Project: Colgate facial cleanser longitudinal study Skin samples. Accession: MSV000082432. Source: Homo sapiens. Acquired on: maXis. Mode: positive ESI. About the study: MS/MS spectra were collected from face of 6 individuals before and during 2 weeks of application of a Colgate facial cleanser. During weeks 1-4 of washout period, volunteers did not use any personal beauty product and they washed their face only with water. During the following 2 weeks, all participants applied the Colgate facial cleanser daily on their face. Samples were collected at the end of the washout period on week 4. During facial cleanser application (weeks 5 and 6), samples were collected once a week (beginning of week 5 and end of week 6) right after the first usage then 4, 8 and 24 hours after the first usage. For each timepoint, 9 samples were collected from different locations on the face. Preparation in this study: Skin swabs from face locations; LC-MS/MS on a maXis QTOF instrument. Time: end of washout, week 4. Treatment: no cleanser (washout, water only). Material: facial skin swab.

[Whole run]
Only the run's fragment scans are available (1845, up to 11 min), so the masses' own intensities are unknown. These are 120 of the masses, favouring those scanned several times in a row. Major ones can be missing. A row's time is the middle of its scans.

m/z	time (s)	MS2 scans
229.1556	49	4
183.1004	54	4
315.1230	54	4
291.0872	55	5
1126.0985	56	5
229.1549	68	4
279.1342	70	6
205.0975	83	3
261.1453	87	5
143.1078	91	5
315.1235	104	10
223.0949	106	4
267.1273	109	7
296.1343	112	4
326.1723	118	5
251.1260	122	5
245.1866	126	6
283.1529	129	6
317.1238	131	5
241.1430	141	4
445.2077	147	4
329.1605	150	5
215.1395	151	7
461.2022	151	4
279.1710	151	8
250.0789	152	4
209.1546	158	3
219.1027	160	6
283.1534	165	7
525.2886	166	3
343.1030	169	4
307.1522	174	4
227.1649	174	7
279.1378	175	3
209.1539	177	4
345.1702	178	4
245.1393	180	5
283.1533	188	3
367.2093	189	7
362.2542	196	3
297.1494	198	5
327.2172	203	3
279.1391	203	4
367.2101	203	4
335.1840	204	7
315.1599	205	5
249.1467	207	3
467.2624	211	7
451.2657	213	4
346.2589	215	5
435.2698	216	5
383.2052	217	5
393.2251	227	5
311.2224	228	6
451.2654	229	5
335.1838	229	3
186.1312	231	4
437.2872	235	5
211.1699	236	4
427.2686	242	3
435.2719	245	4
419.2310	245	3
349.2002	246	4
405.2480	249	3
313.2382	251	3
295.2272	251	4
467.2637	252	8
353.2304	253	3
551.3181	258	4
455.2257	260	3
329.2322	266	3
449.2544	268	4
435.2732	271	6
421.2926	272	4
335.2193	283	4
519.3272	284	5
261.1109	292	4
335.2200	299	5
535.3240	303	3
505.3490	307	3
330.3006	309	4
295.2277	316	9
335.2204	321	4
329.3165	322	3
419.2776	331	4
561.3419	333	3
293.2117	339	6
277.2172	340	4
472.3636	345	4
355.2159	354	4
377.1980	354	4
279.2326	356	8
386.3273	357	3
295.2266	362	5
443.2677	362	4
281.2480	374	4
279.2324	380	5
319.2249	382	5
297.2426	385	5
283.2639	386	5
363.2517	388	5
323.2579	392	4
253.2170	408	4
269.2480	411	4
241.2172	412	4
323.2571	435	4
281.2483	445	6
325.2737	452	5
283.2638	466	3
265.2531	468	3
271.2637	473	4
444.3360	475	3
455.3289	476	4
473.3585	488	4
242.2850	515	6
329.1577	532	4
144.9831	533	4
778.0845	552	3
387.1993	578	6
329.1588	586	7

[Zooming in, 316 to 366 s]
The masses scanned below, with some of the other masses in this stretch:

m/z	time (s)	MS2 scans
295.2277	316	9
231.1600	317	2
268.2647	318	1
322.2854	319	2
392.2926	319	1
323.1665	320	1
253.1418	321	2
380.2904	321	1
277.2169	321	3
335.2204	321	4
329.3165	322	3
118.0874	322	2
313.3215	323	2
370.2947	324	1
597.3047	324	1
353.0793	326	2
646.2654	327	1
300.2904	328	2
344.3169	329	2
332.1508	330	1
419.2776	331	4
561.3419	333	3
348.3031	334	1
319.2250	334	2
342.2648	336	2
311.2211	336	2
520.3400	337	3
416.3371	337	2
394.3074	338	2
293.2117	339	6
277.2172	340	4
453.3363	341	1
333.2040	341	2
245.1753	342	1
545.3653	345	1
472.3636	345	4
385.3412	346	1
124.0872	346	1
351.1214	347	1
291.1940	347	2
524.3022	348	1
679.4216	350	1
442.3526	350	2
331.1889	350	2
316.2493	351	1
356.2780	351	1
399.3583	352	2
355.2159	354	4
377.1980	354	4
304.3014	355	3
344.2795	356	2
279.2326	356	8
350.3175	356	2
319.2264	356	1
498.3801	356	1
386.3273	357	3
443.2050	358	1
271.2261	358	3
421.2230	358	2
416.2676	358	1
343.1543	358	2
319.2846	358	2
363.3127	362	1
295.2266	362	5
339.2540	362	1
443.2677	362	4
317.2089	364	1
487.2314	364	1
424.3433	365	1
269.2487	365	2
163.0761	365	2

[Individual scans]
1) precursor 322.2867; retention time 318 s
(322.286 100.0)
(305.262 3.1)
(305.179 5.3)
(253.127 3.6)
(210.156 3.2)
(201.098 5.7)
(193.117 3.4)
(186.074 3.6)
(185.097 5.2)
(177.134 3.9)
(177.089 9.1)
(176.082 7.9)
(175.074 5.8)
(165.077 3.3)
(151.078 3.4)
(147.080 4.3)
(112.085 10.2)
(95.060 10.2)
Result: The ion is C19H36N3O+. A better scan would help confirm this.

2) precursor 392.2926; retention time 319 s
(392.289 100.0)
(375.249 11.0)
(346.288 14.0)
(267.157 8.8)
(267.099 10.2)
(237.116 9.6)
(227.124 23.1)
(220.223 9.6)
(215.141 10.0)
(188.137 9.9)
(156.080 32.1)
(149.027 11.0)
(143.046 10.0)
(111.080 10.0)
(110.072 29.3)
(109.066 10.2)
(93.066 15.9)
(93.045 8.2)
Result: [M+H]+ of C22H37N3O3; a weak lead is His-C16:1, CCCCCCC=CCCCCCCCC(=O)NC(Cc1ncc[nH]1)C(=O)O or something close to it. A better scan would help confirm this. Estimated probability 0.67.
Candidates for C22H37N3O3 [M+H]+, with the chance of each: His-C16:1, CCCCCCC=CCCCCCCCC(=O)NC(Cc1ncc[nH]1)C(=O)O 8% | none of these 92%
Peaks: 93.045 C5H5N2+ | 93.066 C2H9N2O2+ | 109.066 C7H9O+ | 110.072 C5H8N3+ | 111.080 C7H11O+ | 156.080 C11H10N+ | 346.288 C21H36N3O+ (CH2O2 lost) | 392.289 precursor

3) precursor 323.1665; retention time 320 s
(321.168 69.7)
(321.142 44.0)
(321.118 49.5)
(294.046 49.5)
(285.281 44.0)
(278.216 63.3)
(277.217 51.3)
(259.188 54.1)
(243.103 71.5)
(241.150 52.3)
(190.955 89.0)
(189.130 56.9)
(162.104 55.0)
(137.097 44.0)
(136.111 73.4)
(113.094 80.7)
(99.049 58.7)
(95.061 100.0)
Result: Tentative composition C16H28NaO3S+. This ion alone may not settle the call. Much of the strong signal is not assigned to this ion.

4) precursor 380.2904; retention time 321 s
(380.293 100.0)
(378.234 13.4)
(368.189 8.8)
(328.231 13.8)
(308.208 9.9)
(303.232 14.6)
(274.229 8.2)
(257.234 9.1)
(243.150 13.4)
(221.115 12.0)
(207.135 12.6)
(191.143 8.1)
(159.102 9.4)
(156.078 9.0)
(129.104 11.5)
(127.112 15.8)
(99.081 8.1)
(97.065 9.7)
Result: Ion C21H38N3O3+, likely [M+H]+ of C21H37N3O3; structure open. A better scan would help confirm this. Estimated probability 0.74.
Candidates for C21H37N3O3 [M+H]+, with the chance of each: His-C15:0, CCCCCCCCCCCCCCC(=O)NC(Cc1ncc[nH]1)C(=O)O 14% | none of these 86%
Peaks: 97.065 C6H9O+ | 99.081 C6H11O+ | 127.112 C8H15O+ | 159.102 C8H15O3+ | 191.143 C13H19O+ (C8H19N3O2 lost) | 303.232 C20H31O2+ (CH7N3O lost) | 380.293 precursor

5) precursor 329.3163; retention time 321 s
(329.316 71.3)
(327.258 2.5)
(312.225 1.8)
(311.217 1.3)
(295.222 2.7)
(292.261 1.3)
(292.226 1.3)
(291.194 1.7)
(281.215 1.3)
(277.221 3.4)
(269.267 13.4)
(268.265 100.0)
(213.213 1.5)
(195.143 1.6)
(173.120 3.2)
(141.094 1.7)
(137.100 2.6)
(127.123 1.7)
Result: The ion is C19H41N2O2+. A better scan would help confirm this. Estimated probability 0.96.
Candidates for C19H40N2O2 [M+H]+, with the chance of each: N,N-dimethyl-3-(tetradecanoylamino)propan-1-amine oxide, CCCCCCCCCCCCCC(=O)NCCC[N+](C)(C)[O-] 28% | none of these 72%
Peaks: 268.265 C17H34NO+ (C2H7NO lost) | 329.316 precursor

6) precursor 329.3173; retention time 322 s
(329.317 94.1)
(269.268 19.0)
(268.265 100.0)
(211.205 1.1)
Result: Ion C19H41N2O2+, likely [M+H]+ of C19H40N2O2; structure open. Estimated probability 0.96.
Candidates for C19H40N2O2 [M+H]+, with the chance of each: N,N-dimethyl-3-(tetradecanoylamino)propan-1-amine oxide, CCCCCCCCCCCCCC(=O)NCCC[N+](C)(C)[O-] 46% | none of these 54%
Peaks: 268.265 C17H34NO+ (C2H7NO lost) | 329.317 precursor

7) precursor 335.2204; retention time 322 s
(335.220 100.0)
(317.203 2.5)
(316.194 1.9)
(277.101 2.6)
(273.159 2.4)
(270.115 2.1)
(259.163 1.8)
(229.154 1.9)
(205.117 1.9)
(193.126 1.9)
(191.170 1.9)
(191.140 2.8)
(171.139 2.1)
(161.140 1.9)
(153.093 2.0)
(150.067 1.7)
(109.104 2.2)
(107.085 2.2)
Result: Tentative composition C20H31O4+. A better scan would help confirm this.

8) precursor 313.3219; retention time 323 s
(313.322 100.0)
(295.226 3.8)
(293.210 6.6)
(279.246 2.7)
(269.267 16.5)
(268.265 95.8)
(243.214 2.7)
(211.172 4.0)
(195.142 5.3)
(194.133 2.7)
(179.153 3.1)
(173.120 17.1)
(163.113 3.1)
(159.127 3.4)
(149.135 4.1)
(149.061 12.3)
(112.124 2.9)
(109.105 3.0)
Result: Ion C19H41N2O+, likely [M+H]+ of C19H40N2O; structure open. A better scan would help confirm this. Estimated probability 0.78.
Candidates for C19H40N2O [M+H]+, with the chance of each: N-[3-(dimethylamino)propyl]tetradecanamide, CCCCCCCCCCCCCC(=O)NCCCN(C)C 10% | none of these 90%
Peaks: 268.265 C17H34NO+ (C2H7N lost) | 313.322 precursor

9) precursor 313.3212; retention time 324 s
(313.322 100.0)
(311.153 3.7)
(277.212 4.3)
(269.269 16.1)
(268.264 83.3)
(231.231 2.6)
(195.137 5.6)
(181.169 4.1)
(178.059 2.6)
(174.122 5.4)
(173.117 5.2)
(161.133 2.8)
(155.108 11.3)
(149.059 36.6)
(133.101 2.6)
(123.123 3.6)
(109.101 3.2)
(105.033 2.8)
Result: Ion C19H41N2O+, likely [M+H]+ of C19H40N2O; structure open. Estimated probability 0.92. Class: Fatty Acyls.
Candidates for C19H40N2O [M+H]+, with the chance of each: N-[3-(dimethylamino)propyl]tetradecanamide, CCCCCCCCCCCCCC(=O)NCCCN(C)C 50% | none of these 50%
Peaks: 268.264 C17H34NO+ (C2H7N lost) | 313.322 precursor

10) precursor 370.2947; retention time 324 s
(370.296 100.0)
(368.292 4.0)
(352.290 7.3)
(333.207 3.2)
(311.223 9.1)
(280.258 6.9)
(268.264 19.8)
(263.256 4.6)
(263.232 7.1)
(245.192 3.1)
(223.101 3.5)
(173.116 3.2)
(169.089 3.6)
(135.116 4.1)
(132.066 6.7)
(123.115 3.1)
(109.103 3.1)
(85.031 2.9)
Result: Tentative composition C21H40NO4+.

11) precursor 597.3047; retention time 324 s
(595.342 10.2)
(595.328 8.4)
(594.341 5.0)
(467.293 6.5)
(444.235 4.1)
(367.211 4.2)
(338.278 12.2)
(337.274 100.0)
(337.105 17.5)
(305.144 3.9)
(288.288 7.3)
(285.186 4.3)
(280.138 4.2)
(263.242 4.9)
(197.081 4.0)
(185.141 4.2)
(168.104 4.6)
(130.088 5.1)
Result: A weak lead: LPI 18:2, C27H49O12P, [M+H]+. Estimated probability 0.58.
Peaks: 197.081 C10H13O4+ | 285.186 C19H25O2+ | 337.105 C13H22O8P+ | 337.274 C21H37O3+ | 367.211 C20H31O6+ | 467.293 C26H44O5P+

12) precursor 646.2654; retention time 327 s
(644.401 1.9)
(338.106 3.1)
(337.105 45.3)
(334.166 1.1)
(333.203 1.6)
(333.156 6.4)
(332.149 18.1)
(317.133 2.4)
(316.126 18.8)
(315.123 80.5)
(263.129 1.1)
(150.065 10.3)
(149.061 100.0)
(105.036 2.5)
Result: Tentative composition C36H40NO10+. This ion alone may not settle the call. Estimated probability 0.66.
Peaks: 315.123 C18H19O5+ | 332.149 C18H22NO5+ | 337.105 C20H17O5+

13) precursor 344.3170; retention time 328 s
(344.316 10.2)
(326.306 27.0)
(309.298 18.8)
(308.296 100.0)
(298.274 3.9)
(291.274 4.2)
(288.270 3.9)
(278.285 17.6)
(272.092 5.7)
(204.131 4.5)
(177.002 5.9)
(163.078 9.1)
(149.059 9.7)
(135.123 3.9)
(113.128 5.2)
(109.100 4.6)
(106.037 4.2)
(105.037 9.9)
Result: Ion C20H42NO3+, likely [M+H]+ of C20H41NO3; structure open. Estimated probability 0.92.
Peaks: 109.100 C8H13+ | 278.285 C19H36N+ | 308.296 C20H38NO+ (2 H2O lost) | 326.306 C20H40NO2+ (H2O lost) | 344.316 precursor

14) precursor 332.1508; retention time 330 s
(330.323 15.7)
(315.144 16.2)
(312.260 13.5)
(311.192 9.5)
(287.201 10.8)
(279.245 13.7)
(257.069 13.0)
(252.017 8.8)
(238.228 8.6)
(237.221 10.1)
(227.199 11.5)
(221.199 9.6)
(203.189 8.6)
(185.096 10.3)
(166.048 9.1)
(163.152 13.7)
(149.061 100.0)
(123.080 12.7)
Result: Tentative composition C18H22NO5+. A better scan would help confirm this.

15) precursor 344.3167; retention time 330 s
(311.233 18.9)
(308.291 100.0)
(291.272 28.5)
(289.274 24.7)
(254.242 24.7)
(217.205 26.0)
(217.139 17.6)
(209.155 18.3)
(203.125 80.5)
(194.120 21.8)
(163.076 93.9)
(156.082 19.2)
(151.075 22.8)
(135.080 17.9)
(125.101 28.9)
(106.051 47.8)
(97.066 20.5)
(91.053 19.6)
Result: Tentative composition C20H42NO3+.

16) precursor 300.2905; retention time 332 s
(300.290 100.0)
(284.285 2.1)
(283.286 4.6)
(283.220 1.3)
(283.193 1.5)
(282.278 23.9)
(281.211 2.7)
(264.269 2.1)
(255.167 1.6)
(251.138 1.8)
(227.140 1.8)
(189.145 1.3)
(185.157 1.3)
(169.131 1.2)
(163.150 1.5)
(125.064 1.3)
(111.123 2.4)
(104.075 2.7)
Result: Ion C18H38NO2+, likely [M+H]+ of C18H37NO2; structure open. Estimated probability 0.86.
Peaks: 264.269 C18H34N+ (2 H2O lost) | 282.278 C18H36NO+ (H2O lost) | 300.290 precursor

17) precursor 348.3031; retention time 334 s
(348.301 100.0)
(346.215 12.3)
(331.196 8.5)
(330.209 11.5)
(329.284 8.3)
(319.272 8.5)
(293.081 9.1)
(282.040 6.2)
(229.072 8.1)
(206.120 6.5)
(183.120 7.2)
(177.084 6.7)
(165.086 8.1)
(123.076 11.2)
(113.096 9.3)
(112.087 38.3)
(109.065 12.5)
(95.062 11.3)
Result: Tentative composition C21H38N3O+. A better scan would help confirm this.

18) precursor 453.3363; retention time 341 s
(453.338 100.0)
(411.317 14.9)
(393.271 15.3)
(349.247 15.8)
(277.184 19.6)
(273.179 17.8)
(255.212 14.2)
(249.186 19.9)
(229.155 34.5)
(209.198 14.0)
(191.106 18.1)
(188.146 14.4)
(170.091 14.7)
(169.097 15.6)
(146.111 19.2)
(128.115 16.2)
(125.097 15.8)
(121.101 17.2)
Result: Tentative composition C30H45O3+. A better scan would help confirm this. Much of the strong signal is not assigned to this ion.

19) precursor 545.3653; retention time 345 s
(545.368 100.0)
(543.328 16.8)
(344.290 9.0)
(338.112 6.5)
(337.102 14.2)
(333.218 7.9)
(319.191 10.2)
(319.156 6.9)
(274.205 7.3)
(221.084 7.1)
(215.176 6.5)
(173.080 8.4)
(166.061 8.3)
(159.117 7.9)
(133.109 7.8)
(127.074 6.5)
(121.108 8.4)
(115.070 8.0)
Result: Tentative composition C27H54NaO9+. This ion alone may not settle the call.

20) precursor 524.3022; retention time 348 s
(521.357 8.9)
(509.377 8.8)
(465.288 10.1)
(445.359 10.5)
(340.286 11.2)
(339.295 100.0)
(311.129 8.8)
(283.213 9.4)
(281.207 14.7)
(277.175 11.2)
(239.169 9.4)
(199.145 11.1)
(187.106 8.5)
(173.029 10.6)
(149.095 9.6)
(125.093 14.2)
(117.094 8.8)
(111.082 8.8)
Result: Tentative composition C24H47NO9P+. A better scan would help confirm this.

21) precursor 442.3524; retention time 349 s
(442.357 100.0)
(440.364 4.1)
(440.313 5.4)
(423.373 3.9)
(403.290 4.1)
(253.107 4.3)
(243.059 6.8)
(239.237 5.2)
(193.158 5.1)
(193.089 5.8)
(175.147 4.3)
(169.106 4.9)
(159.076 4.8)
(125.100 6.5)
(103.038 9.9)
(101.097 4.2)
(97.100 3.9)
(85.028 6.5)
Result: By mass alone: 103.038 C4H7O3+, 101.097 C6H13O+, 97.100 C7H13+, 85.028 C4H5O2+.

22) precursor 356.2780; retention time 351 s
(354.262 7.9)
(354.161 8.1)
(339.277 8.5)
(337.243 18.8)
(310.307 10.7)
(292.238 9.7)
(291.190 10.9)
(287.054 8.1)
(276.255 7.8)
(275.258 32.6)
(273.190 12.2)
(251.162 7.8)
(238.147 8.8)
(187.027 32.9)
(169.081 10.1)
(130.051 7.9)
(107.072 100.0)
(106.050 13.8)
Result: Tentative composition C20H38NO4+. A better scan would help confirm this. Estimated probability 0.82.
Peaks: 106.050 C3H8NO3+ | 275.258 C16H35O3+ (C4H3NO lost)

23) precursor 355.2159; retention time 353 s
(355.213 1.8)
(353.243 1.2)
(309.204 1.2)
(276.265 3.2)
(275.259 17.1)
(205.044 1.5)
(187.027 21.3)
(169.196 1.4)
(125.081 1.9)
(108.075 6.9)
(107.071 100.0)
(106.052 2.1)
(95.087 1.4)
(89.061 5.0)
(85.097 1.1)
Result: Likely 2-(2-dodecoxyethoxy)ethyl hydrogen sulfate, CCCCCCCCCCCCOCCOCCOS(=O)(=O)O or a close isomer (C16H34O6S, [M+H]+). Estimated probability 0.76. Class: Organic sulfuric acids and derivatives.
Peaks: 107.071 C4H11O3+ | 187.027 C4H11O6S+ (C12H24 lost) | 275.259 C16H35O3+ (SO3 lost) | 355.213 precursor

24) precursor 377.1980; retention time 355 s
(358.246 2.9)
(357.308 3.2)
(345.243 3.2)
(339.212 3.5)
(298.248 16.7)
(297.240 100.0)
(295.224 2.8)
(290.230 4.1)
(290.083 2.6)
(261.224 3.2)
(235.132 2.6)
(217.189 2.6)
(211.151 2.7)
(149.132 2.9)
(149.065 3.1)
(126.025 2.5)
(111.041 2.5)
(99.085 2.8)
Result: Comes out with scan 23, and together they fit one molecule, C16H34O6S, as [M+H]+ there and [M+Na]+ here. The ion is then C16H34NaO6S+.
Candidates for C16H34O6S [M+Na]+, with the chance of each: 2-(2-dodecoxyethoxy)ethyl hydrogen sulfate, CCCCCCCCCCCCOCCOCCOS(=O)(=O)O 46% | none of these 54%
Peaks: 297.240 C16H34NaO3+ (SO3 lost)

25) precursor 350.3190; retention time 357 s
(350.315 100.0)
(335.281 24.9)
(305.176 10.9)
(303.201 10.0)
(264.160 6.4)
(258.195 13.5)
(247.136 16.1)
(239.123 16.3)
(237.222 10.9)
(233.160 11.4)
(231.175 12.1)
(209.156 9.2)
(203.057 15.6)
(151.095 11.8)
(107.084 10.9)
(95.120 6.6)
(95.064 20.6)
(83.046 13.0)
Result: Tentative composition C21H40N3O+. A better scan would help confirm this.

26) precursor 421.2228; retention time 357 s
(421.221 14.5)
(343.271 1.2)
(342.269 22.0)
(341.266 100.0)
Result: Likely 2-[2-(2-dodecoxyethoxy)ethoxy]ethyl hydrogen sulfate, CCCCCCCCCCCCOCCOCCOCCOS(=O)(=O)O or a close isomer (C18H38O7S, [M+Na]+). Estimated probability 0.73.
Peaks: 341.266 C18H38NaO4+ (SO3 lost) | 421.221 precursor

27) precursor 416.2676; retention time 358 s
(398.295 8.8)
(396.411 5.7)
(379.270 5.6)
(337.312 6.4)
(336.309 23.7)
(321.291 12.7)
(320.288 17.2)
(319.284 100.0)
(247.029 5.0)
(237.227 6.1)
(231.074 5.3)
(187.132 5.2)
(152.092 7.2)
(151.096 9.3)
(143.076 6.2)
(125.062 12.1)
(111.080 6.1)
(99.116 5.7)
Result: Comes out with scan 26, and the two masses fit one molecule, C18H38O7S, as [M+Na]+ there and [M+NH4]+ here. [M+NH4]+ of C18H38O7S; a weak lead is 2-[2-(2-dodecoxyethoxy)ethoxy]ethyl hydrogen sulfate, CCCCCCCCCCCCOCCOCCOCCOS(=O)(=O)O or something close to it. A better scan would help confirm this. Estimated probability 0.56.
Peaks: 99.116 C7H15+ | 111.080 C7H11O+ | 151.096 C6H15O4+ | 152.092 C5H14NO4+ | 187.132 C10H19O3+ | 319.284 C18H39O4+ (H3NO3S lost)

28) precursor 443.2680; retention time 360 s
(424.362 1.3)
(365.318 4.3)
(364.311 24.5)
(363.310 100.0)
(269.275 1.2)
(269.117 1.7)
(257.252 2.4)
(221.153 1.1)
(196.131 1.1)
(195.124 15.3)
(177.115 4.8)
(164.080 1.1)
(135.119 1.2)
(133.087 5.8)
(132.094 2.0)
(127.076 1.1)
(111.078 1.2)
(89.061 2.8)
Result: Likely CCCCCCCCCCCCOCCOCCOCCOCCOS(=O)(=O)O or a close isomer (C20H42O8S, [M+H]+). Estimated probability 0.75. Class: Organic sulfuric acids and derivatives.
Peaks: 133.087 C6H13O3+ | 195.124 C8H19O5+ | 363.310 C20H43O5+ (SO3 lost)

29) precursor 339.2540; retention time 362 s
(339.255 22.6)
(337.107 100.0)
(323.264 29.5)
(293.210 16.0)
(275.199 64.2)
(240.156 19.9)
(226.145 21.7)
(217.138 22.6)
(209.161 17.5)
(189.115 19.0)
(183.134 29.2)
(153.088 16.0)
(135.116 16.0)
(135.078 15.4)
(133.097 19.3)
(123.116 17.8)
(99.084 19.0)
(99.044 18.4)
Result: Tentative composition C20H35O4+. A better scan would help confirm this. Much of the strong signal is not assigned to this ion.

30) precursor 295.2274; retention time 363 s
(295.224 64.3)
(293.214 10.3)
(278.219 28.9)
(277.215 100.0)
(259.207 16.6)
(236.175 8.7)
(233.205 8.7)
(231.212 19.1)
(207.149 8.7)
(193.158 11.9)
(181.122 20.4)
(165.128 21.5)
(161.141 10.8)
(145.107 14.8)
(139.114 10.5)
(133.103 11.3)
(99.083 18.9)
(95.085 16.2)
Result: The ion is C18H31O3+. Estimated probability 0.97.
Peaks: 95.085 C7H11+ | 165.128 C11H17O+ (C7H14O2 lost) | 181.122 C11H17O2+ (C7H14O lost) | 193.158 C13H21O+ (C5H10O2 lost) | 259.207 C18H27O+ (2 H2O lost) | 277.215 C18H29O2+ (H2O lost) | 295.224 precursor

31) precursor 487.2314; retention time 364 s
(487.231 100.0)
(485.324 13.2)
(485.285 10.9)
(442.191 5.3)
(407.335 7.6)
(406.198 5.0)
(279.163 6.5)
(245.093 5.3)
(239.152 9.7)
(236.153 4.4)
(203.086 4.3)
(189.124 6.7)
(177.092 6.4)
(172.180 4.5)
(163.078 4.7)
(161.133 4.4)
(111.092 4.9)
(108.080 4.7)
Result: Elutes with scan 28, and together they fit one molecule, C20H42O8S, as [M+H]+ there and [M+2Na-H]+ here. From this scan alone: By mass alone: 172.180 C9H22N3+, 161.133 C12H17+, 111.092 C6H11N2+.

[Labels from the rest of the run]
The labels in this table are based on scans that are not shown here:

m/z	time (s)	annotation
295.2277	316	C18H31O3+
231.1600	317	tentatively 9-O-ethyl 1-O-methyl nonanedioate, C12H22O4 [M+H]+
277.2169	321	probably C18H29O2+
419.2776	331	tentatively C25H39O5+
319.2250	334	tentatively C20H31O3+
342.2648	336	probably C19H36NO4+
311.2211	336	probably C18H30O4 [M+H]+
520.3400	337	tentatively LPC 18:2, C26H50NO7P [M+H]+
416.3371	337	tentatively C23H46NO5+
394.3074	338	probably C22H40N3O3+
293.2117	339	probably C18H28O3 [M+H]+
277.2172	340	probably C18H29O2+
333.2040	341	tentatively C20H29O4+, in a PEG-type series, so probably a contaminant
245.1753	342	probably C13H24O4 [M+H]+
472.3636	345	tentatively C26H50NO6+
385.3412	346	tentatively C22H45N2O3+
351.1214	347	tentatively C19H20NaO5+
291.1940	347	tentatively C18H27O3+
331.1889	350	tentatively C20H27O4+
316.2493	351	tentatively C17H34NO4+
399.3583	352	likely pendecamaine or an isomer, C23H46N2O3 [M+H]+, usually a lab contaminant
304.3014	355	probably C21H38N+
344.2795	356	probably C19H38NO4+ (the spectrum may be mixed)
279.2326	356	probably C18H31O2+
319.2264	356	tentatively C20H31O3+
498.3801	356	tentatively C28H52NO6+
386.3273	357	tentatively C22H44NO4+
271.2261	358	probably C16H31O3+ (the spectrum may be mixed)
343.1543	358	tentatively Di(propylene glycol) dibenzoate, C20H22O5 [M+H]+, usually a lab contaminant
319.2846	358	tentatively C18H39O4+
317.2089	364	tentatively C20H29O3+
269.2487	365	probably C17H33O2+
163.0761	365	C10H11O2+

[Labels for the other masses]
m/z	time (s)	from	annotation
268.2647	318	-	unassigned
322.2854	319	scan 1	probably C19H36N3O+
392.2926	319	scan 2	tentatively His-C16:1 or an isomer, C22H37N3O3 [M+H]+
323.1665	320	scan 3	tentatively C16H28NaO3S+ (the spectrum may be mixed)
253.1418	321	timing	probably [M+Na]+ of the molecule that gives 231.1600 (tentatively 9-O-ethyl 1-O-methyl nonanedioate)
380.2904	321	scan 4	probably C21H37N3O3 [M+H]+
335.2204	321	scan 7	tentatively C20H31O4+
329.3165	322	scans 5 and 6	probably C19H40N2O2 [M+H]+
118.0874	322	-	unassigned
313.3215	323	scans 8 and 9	probably C19H40N2O [M+H]+
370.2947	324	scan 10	tentatively C21H40NO4+
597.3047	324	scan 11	tentatively LPI 18:2, C27H49O12P [M+H]+
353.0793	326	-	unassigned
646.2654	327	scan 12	tentatively C36H40NO10+
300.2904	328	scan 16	probably C18H37NO2 [M+H]+
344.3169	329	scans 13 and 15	probably C20H41NO3 [M+H]+
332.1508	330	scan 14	tentatively C18H22NO5+
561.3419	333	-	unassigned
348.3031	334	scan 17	tentatively C21H38N3O+
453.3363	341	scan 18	tentatively C30H45O3+ (the spectrum may be mixed)
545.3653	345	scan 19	tentatively C27H54NaO9+
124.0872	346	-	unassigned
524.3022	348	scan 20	tentatively C24H47NO9P+
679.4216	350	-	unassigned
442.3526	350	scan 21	unassigned
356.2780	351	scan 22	tentatively C20H38NO4+
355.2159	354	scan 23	likely 2-(2-dodecoxyethoxy)ethyl hydrogen sulfate or an isomer, C16H34O6S [M+H]+, usually a lab contaminant
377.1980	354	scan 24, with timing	probably [M+Na]+ of the molecule that gives 355.2159 (likely 2-(2-dodecoxyethoxy)ethyl hydrogen sulfate or an isomer), usually a lab contaminant
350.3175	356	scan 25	tentatively C21H40N3O+
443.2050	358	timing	probably [M+2Na-H]+ of the molecule that gives 421.2230 (C18H38O7S), usually a lab contaminant
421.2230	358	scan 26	likely 2-[2-(2-dodecoxyethoxy)ethoxy]ethyl hydrogen sulfate or an isomer, C18H38O7S [M+Na]+, usually a lab contaminant
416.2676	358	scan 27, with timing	probably [M+NH4]+ of the molecule that gives 421.2230 (C18H38O7S), usually a lab contaminant
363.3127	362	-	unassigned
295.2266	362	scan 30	C18H31O3+
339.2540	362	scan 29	tentatively C20H35O4+ (the spectrum may be mixed)
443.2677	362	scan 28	likely CCCCCCCCCCCCOCCOCCOCCOCCOS(=O)(=O)O or an isomer, C20H42O8S [M+H]+, usually a lab contaminant
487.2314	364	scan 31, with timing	probably [M+2Na-H]+ of the molecule that gives 443.2677 (likely CCCCCCCCCCCCOCCOCCOCCOCCOS(=O)(=O)O or an isomer), usually a lab contaminant
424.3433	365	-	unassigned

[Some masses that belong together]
- At 317 s, 2 masses probably come from one molecule, tentatively 9-O-ethyl 1-O-methyl nonanedioate (C12H22O4): 231.1600 [M+H]+ and 253.1418 [M+Na]+.
- At 354 s, 2 masses probably come from one molecule, likely 2-(2-dodecoxyethoxy)ethyl hydrogen sulfate or an isomer (C16H34O6S), usually a lab contaminant: 355.2159 [M+H]+ and 377.1980 [M+Na]+.
- At 358 s, 3 masses probably come from one molecule, likely 2-[2-(2-dodecoxyethoxy)ethoxy]ethyl hydrogen sulfate or an isomer (C18H38O7S), usually a lab contaminant: 421.2230 [M+Na]+, 416.2676 [M+NH4]+ and 443.2050 [M+2Na-H]+.
- At 362 s, 2 masses probably come from one molecule, likely CCCCCCCCCCCCOCCOCCOCCOCCOS(=O)(=O)O or an isomer (C20H42O8S), usually a lab contaminant: 443.2677 [M+H]+ and 487.2314 [M+2Na-H]+.